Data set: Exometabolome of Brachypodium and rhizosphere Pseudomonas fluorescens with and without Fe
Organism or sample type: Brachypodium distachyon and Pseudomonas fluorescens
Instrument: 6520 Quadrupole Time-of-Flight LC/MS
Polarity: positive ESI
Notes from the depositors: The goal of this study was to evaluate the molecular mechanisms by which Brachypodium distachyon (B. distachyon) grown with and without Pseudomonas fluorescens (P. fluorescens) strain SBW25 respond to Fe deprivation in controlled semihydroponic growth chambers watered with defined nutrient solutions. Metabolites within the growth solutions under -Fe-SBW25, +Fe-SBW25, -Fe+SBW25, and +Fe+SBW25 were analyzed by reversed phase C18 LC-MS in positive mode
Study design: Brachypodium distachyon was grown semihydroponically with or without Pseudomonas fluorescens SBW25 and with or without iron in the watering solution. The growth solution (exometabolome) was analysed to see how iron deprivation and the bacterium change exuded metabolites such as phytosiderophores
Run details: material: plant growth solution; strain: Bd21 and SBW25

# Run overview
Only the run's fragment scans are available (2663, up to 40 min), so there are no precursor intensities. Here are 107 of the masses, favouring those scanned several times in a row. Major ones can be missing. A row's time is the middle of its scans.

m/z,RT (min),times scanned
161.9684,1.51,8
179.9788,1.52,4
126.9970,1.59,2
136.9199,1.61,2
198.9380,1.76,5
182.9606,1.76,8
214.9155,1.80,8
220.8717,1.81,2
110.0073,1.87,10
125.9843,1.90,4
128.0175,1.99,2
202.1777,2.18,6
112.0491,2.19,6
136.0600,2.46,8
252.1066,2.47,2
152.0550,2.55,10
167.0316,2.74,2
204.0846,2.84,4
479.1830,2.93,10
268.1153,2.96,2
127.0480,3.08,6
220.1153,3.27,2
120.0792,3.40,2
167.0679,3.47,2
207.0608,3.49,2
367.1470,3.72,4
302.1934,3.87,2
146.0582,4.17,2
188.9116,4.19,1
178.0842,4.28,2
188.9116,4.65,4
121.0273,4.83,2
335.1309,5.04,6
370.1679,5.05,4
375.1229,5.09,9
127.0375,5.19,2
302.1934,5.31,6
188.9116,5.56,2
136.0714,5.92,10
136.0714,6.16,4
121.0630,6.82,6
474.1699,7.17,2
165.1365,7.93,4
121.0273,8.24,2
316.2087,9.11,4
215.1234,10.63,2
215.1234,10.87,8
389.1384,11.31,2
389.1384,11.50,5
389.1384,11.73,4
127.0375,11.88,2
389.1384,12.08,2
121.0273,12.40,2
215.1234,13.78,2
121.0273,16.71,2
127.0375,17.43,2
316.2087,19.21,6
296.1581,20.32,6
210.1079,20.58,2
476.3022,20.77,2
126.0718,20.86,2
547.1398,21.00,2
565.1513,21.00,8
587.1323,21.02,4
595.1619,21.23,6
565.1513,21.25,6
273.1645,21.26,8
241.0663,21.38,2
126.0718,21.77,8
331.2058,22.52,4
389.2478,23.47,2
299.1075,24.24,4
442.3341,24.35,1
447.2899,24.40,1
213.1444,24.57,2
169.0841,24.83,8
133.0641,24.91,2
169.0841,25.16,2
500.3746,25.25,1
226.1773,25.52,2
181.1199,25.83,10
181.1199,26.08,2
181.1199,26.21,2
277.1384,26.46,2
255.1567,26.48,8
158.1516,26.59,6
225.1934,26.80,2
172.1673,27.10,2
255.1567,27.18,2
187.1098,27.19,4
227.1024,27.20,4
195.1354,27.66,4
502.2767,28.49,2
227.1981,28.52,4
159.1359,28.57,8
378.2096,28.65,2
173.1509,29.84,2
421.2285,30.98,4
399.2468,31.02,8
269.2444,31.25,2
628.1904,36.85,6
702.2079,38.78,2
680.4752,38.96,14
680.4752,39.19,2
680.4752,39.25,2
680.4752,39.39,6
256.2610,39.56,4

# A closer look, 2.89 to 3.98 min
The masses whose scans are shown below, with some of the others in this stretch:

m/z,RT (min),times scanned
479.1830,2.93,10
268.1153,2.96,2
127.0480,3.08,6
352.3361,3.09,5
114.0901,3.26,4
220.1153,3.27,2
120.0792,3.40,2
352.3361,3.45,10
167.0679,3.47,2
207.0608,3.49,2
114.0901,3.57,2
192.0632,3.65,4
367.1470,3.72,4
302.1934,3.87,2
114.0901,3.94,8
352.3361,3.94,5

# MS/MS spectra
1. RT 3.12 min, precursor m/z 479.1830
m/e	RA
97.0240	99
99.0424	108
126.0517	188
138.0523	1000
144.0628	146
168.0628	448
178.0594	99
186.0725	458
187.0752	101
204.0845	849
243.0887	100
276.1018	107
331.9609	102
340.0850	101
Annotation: Ion formula C19H31N2O12+; adduct and structure open. This scan alone may not settle the call.

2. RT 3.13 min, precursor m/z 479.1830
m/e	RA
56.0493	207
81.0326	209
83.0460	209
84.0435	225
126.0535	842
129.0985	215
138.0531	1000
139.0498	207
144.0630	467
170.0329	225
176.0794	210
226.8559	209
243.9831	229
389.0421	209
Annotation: Ion formula probably C19H31N2O12+.
Fragment ions:
- 139.0498 = C6H7N2O2+
- 138.0531 = C7H8NO2+
- 126.0535 = C6H8NO2+
- 84.0435 = C4H6NO+
- 81.0326 = C5H5O+
- 56.0493 = C3H6N+

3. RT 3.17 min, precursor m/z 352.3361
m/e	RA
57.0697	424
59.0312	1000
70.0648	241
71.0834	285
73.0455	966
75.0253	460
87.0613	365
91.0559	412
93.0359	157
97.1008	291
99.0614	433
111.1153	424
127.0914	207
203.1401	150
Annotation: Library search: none. No confident formula. Low-mass fragments fit 111.1153 C8H15+, 97.1008 C7H13+, 70.0648 C4H8N+, 57.0697 C4H9+.

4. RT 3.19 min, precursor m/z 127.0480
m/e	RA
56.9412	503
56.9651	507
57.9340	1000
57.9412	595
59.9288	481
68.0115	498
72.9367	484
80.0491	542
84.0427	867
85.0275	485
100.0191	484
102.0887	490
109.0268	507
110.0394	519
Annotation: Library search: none. No confident formula. Neutral losses: HNCO to 84.0427. Low-mass fragments fit 85.0275 C4H5O2+, 80.0491 C5H6N+, 68.0115 C3H2NO+.

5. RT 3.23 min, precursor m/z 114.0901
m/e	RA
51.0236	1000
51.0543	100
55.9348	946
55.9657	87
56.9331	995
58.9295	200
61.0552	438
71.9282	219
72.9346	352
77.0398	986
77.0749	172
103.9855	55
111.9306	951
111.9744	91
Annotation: Ion formula probably C6H12NO+. This scan alone may not settle the call. Some main peaks are unassigned, so the spectrum may be mixed.

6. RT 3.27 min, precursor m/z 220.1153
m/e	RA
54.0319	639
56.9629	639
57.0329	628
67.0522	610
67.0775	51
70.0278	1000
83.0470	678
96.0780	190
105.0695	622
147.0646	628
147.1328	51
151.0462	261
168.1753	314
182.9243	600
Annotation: Ion formula C9H18NO5+; adduct and structure open. This scan alone may not settle the call.

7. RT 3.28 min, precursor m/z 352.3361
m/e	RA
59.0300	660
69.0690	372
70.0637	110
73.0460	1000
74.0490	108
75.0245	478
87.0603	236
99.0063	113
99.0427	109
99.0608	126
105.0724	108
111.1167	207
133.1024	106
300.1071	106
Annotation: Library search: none. No confident formula. Low-mass fragments fit 111.1167 C8H15+, 99.0063 C4H3O3+, 70.0637 C4H8N+, 69.0690 C5H9+.

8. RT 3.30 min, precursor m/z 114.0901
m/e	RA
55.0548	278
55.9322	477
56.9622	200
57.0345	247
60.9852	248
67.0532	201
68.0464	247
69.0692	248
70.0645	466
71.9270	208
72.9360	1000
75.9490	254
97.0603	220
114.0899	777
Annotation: Ion C6H12NO+, likely [M+H]+ of C6H11NO; structure open. Some main peaks are unassigned, so the spectrum may be mixed.

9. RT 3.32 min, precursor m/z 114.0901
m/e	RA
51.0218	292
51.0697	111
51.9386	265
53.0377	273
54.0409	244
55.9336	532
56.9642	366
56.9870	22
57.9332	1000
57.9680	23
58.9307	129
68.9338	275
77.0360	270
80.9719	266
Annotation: Ion formula probably C6H12NO+. This scan alone may not settle the call. Some main peaks are unassigned, so the spectrum may be mixed.

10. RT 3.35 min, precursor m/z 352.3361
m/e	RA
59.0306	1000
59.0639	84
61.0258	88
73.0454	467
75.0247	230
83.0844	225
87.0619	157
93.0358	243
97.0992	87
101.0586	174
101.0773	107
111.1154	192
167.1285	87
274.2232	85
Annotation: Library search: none. No confident formula. Low-mass fragments fit 111.1154 C8H15+, 83.0844 C6H11+.

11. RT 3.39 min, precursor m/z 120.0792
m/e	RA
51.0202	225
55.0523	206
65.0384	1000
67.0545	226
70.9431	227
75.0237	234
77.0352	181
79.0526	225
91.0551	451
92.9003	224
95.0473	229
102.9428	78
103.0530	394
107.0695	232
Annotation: Ion formula C8H10N+; adduct and structure open. This scan alone may not settle the call.

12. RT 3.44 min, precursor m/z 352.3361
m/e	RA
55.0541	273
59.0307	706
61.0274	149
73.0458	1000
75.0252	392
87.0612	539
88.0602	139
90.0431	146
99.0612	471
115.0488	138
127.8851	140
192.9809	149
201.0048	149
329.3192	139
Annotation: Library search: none. No confident formula. Low-mass fragments fit 115.0488 C4H7N2O2+, 61.0274 C2H5O2+, 55.0541 C4H7+.

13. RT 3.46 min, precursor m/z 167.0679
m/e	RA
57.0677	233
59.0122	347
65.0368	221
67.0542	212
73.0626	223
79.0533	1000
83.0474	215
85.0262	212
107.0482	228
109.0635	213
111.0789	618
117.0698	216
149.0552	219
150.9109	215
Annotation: Ion formula probably C9H11O3+.

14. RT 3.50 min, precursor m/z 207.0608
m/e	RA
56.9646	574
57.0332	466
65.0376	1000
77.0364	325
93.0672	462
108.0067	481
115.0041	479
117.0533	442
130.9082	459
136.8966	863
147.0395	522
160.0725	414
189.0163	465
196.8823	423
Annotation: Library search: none. No confident formula. Neutral losses: C2H4O2 to 147.0395. Low-mass fragments fit 117.0533 C5H9O3+, 65.0376 C5H5+, 57.0332 C3H5O+.

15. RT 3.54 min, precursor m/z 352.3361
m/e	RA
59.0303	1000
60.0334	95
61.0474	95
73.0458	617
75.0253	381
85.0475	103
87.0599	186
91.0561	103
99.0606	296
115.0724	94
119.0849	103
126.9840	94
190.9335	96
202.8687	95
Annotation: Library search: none. No confident formula. Low-mass fragments fit 119.0849 C9H11+.

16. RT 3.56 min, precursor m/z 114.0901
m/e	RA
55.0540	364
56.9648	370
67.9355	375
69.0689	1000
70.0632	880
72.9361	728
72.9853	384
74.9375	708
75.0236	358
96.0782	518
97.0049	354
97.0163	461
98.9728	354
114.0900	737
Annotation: Ion formula C6H12NO+; adduct and structure open. Some main peaks are unassigned, so the spectrum may be mixed.

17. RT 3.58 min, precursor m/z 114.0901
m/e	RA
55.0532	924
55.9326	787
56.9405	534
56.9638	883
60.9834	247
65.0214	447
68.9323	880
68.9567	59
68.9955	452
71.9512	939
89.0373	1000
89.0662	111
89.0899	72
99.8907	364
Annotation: Ion formula probably C6H12NO+. Some main peaks are unassigned, so the spectrum may be mixed.

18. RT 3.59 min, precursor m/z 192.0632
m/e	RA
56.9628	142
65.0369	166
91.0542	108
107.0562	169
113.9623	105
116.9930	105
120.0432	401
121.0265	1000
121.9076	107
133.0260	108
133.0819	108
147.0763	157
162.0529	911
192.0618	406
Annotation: Ion C10H10NO3+, likely [M+H]+ of C10H9NO3; structure open. This scan alone may not settle the call.
Fragment ions:
- 192.0618 = precursor
- 162.0529 = C9H8NO2+
- 121.0265 = C7H5O2+
- 120.0432 = C7H6NO+
- 91.0542 = C7H7+

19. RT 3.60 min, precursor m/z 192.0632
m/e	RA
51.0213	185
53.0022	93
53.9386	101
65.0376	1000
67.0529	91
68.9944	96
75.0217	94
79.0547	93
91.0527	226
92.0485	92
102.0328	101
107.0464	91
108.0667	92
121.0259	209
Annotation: Ion C10H10NO3+, likely [M+H]+ of C10H9NO3; structure open. This scan alone may not settle the call.
Fragment ions:
- 102.0328 = C7H4N+
- 92.0485 = C6H6N+
- 91.0527 = C7H7+
- 67.0529 = C5H7+
- 65.0376 = C5H5+
- 53.0022 = C3HO+

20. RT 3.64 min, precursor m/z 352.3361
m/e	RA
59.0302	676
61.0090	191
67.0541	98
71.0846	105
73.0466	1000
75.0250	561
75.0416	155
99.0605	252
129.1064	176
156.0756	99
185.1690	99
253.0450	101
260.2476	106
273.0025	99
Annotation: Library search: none. No confident formula. Low-mass fragments fit 71.0846 C5H11+, 67.0541 C5H7+.

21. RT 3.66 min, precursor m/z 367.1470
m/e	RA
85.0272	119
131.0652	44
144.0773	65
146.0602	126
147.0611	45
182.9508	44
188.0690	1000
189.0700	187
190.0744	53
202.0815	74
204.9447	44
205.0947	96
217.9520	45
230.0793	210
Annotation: Ion C17H23N2O7+, likely [M+H]+ of C17H22N2O7; structure open.
Fragment ions:
- 230.0793 = C13H12NO3+
- 205.0947 = C11H13N2O2+
- 188.0690 = C11H10NO2+
- 85.0272 = C4H5O2+
Structure candidates for C17H22N2O7 [M+H]+, most likely first:
- 29% Tryptophan 2-C-mannoside, NC(Cc1c(C2OC(CO)C(O)C(O)C2O)[nH]c2ccccc12)C(=O)O
- 9% 1-beta-D-Glucopyranosyl-L-tryptophan, NC(Cc1cn(C2OC(CO)C(O)C(O)C2O)c2ccccc12)C(=O)O
- 4% NC(Cc1c[nH]c2ccccc12)C(=O)OC1C(O)OC(CO)C(O)C1O
- 58% other

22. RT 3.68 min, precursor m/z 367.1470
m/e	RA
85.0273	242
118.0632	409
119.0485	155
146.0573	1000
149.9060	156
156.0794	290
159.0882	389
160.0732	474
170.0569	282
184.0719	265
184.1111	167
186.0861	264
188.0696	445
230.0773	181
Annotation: Ion formula C17H23N2O7+; adduct and structure open.
Fragment ions:
- 230.0773 = C10H14O6+•
- 188.0696 = C11H10NO2+
- 184.1111 = C13H14N+
- 170.0569 = C8H10O4+•
- 156.0794 = C11H10N+
- 119.0485 = C8H7O+
- 118.0632 = C8H8N+
- 85.0273 = C4H5O2+

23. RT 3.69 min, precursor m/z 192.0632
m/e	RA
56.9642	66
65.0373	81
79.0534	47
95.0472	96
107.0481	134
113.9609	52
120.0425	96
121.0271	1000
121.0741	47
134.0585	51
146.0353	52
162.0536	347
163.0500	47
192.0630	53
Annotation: Ion formula probably C10H10NO3+.
Fragment ions:
- 192.0630 = precursor
- 162.0536 = C9H8NO2+
- 134.0585 = C8H8NO+
- 121.0271 = C7H5O2+
- 120.0425 = C7H6NO+
- 107.0481 = C7H7O+
- 79.0534 = C6H7+
- 65.0373 = C5H5+

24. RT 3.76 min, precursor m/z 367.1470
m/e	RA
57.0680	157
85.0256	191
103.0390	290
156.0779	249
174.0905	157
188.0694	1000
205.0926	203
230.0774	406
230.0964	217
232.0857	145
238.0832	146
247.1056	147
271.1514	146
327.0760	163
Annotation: Ion C17H23N2O7+, likely [M+H]+ of C17H22N2O7; structure open. This scan alone may not settle the call.
Fragment ions:
- 271.1514 = C14H23O5+
- 247.1056 = C13H15N2O3+
- 238.0832 = C15H12NO2+
- 230.0774 = C10H14O6+•
- 188.0694 = C11H10NO2+
- 174.0905 = C11H12NO+
- 103.0390 = C4H7O3+

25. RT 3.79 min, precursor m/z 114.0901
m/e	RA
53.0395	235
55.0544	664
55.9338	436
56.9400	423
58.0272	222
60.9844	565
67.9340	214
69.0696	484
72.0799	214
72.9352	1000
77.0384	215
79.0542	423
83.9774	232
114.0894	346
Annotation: Ion formula probably C6H12NO+. This scan alone may not settle the call. Some main peaks are unassigned, so the spectrum may be mixed.

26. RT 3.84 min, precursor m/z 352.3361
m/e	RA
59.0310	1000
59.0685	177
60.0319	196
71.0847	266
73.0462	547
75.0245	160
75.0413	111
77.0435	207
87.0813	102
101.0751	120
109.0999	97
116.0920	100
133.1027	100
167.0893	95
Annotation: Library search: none. No confident formula. Low-mass fragments fit 109.0999 C8H13+, 71.0847 C5H11+.

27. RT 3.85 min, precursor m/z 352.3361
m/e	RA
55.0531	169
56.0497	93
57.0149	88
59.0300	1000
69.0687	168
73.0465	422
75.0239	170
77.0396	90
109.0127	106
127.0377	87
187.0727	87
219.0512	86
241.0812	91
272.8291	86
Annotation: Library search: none. No confident formula. Low-mass fragments fit 69.0687 C5H9+, 56.0497 C3H6N+, 55.0531 C4H7+.

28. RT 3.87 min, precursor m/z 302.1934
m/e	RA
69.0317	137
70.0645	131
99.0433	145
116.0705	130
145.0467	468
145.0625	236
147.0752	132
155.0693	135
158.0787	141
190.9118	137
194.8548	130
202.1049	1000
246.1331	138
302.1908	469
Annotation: Ion formula probably C15H28NO5+.
Fragment ions:
- 302.1908 = precursor
- 246.1331 = C11H20NO5+
- 202.1049 = C9H16NO4+
- 155.0693 = C8H11O3+
- 145.0625 = C10H9O+
- 116.0705 = C5H10NO2+
- 99.0433 = C5H7O2+
- 70.0645 = C4H8N+
Structure candidates for C15H27NO5 [M+H]+, most likely first:
- 20% CC1(C)CC(O)CC(C)(C)N1CCOC(=O)CCC(=O)O
- 3% CC1(C)CC(O)CC(C)(C)N1CCOC(=O)CCOC=O
- 77% other

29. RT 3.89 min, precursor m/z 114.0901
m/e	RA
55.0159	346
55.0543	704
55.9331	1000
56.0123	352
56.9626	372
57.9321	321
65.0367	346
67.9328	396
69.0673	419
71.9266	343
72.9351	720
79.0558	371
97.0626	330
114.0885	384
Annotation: Ion formula C6H12NO+; adduct and structure open. This scan alone may not settle the call. Some main peaks are unassigned, so the spectrum may be mixed.

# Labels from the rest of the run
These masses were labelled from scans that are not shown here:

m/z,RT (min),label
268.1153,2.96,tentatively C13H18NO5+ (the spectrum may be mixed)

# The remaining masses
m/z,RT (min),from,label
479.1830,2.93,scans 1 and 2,probably C19H31N2O12+
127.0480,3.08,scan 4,no label
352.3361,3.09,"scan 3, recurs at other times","no label (perhaps background, or a peak's tail)"
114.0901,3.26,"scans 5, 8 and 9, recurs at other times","probably C6H11NO [M+H]+ (the spectrum may be mixed) (perhaps background, or a peak's tail)"
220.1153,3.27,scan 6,probably C9H18NO5+
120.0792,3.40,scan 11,probably C8H10N+
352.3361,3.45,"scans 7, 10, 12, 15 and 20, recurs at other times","no label (perhaps background, or a peak's tail)"
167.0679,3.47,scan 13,tentatively C9H11O3+
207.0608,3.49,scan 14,no label
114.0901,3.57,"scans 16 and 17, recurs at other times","probably C6H12NO+ (the spectrum may be mixed) (perhaps background, or a peak's tail)"
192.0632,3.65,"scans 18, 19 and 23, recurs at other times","probably C10H9NO3 [M+H]+ (perhaps background, or a peak's tail)"
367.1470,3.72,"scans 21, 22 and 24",probably C17H22N2O7 [M+H]+
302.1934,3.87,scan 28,tentatively C15H28NO5+
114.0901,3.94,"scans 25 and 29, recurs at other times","tentatively C6H12NO+ (the spectrum may be mixed) (perhaps background, or a peak's tail)"
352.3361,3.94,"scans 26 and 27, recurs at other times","no label (perhaps background, or a peak's tail)"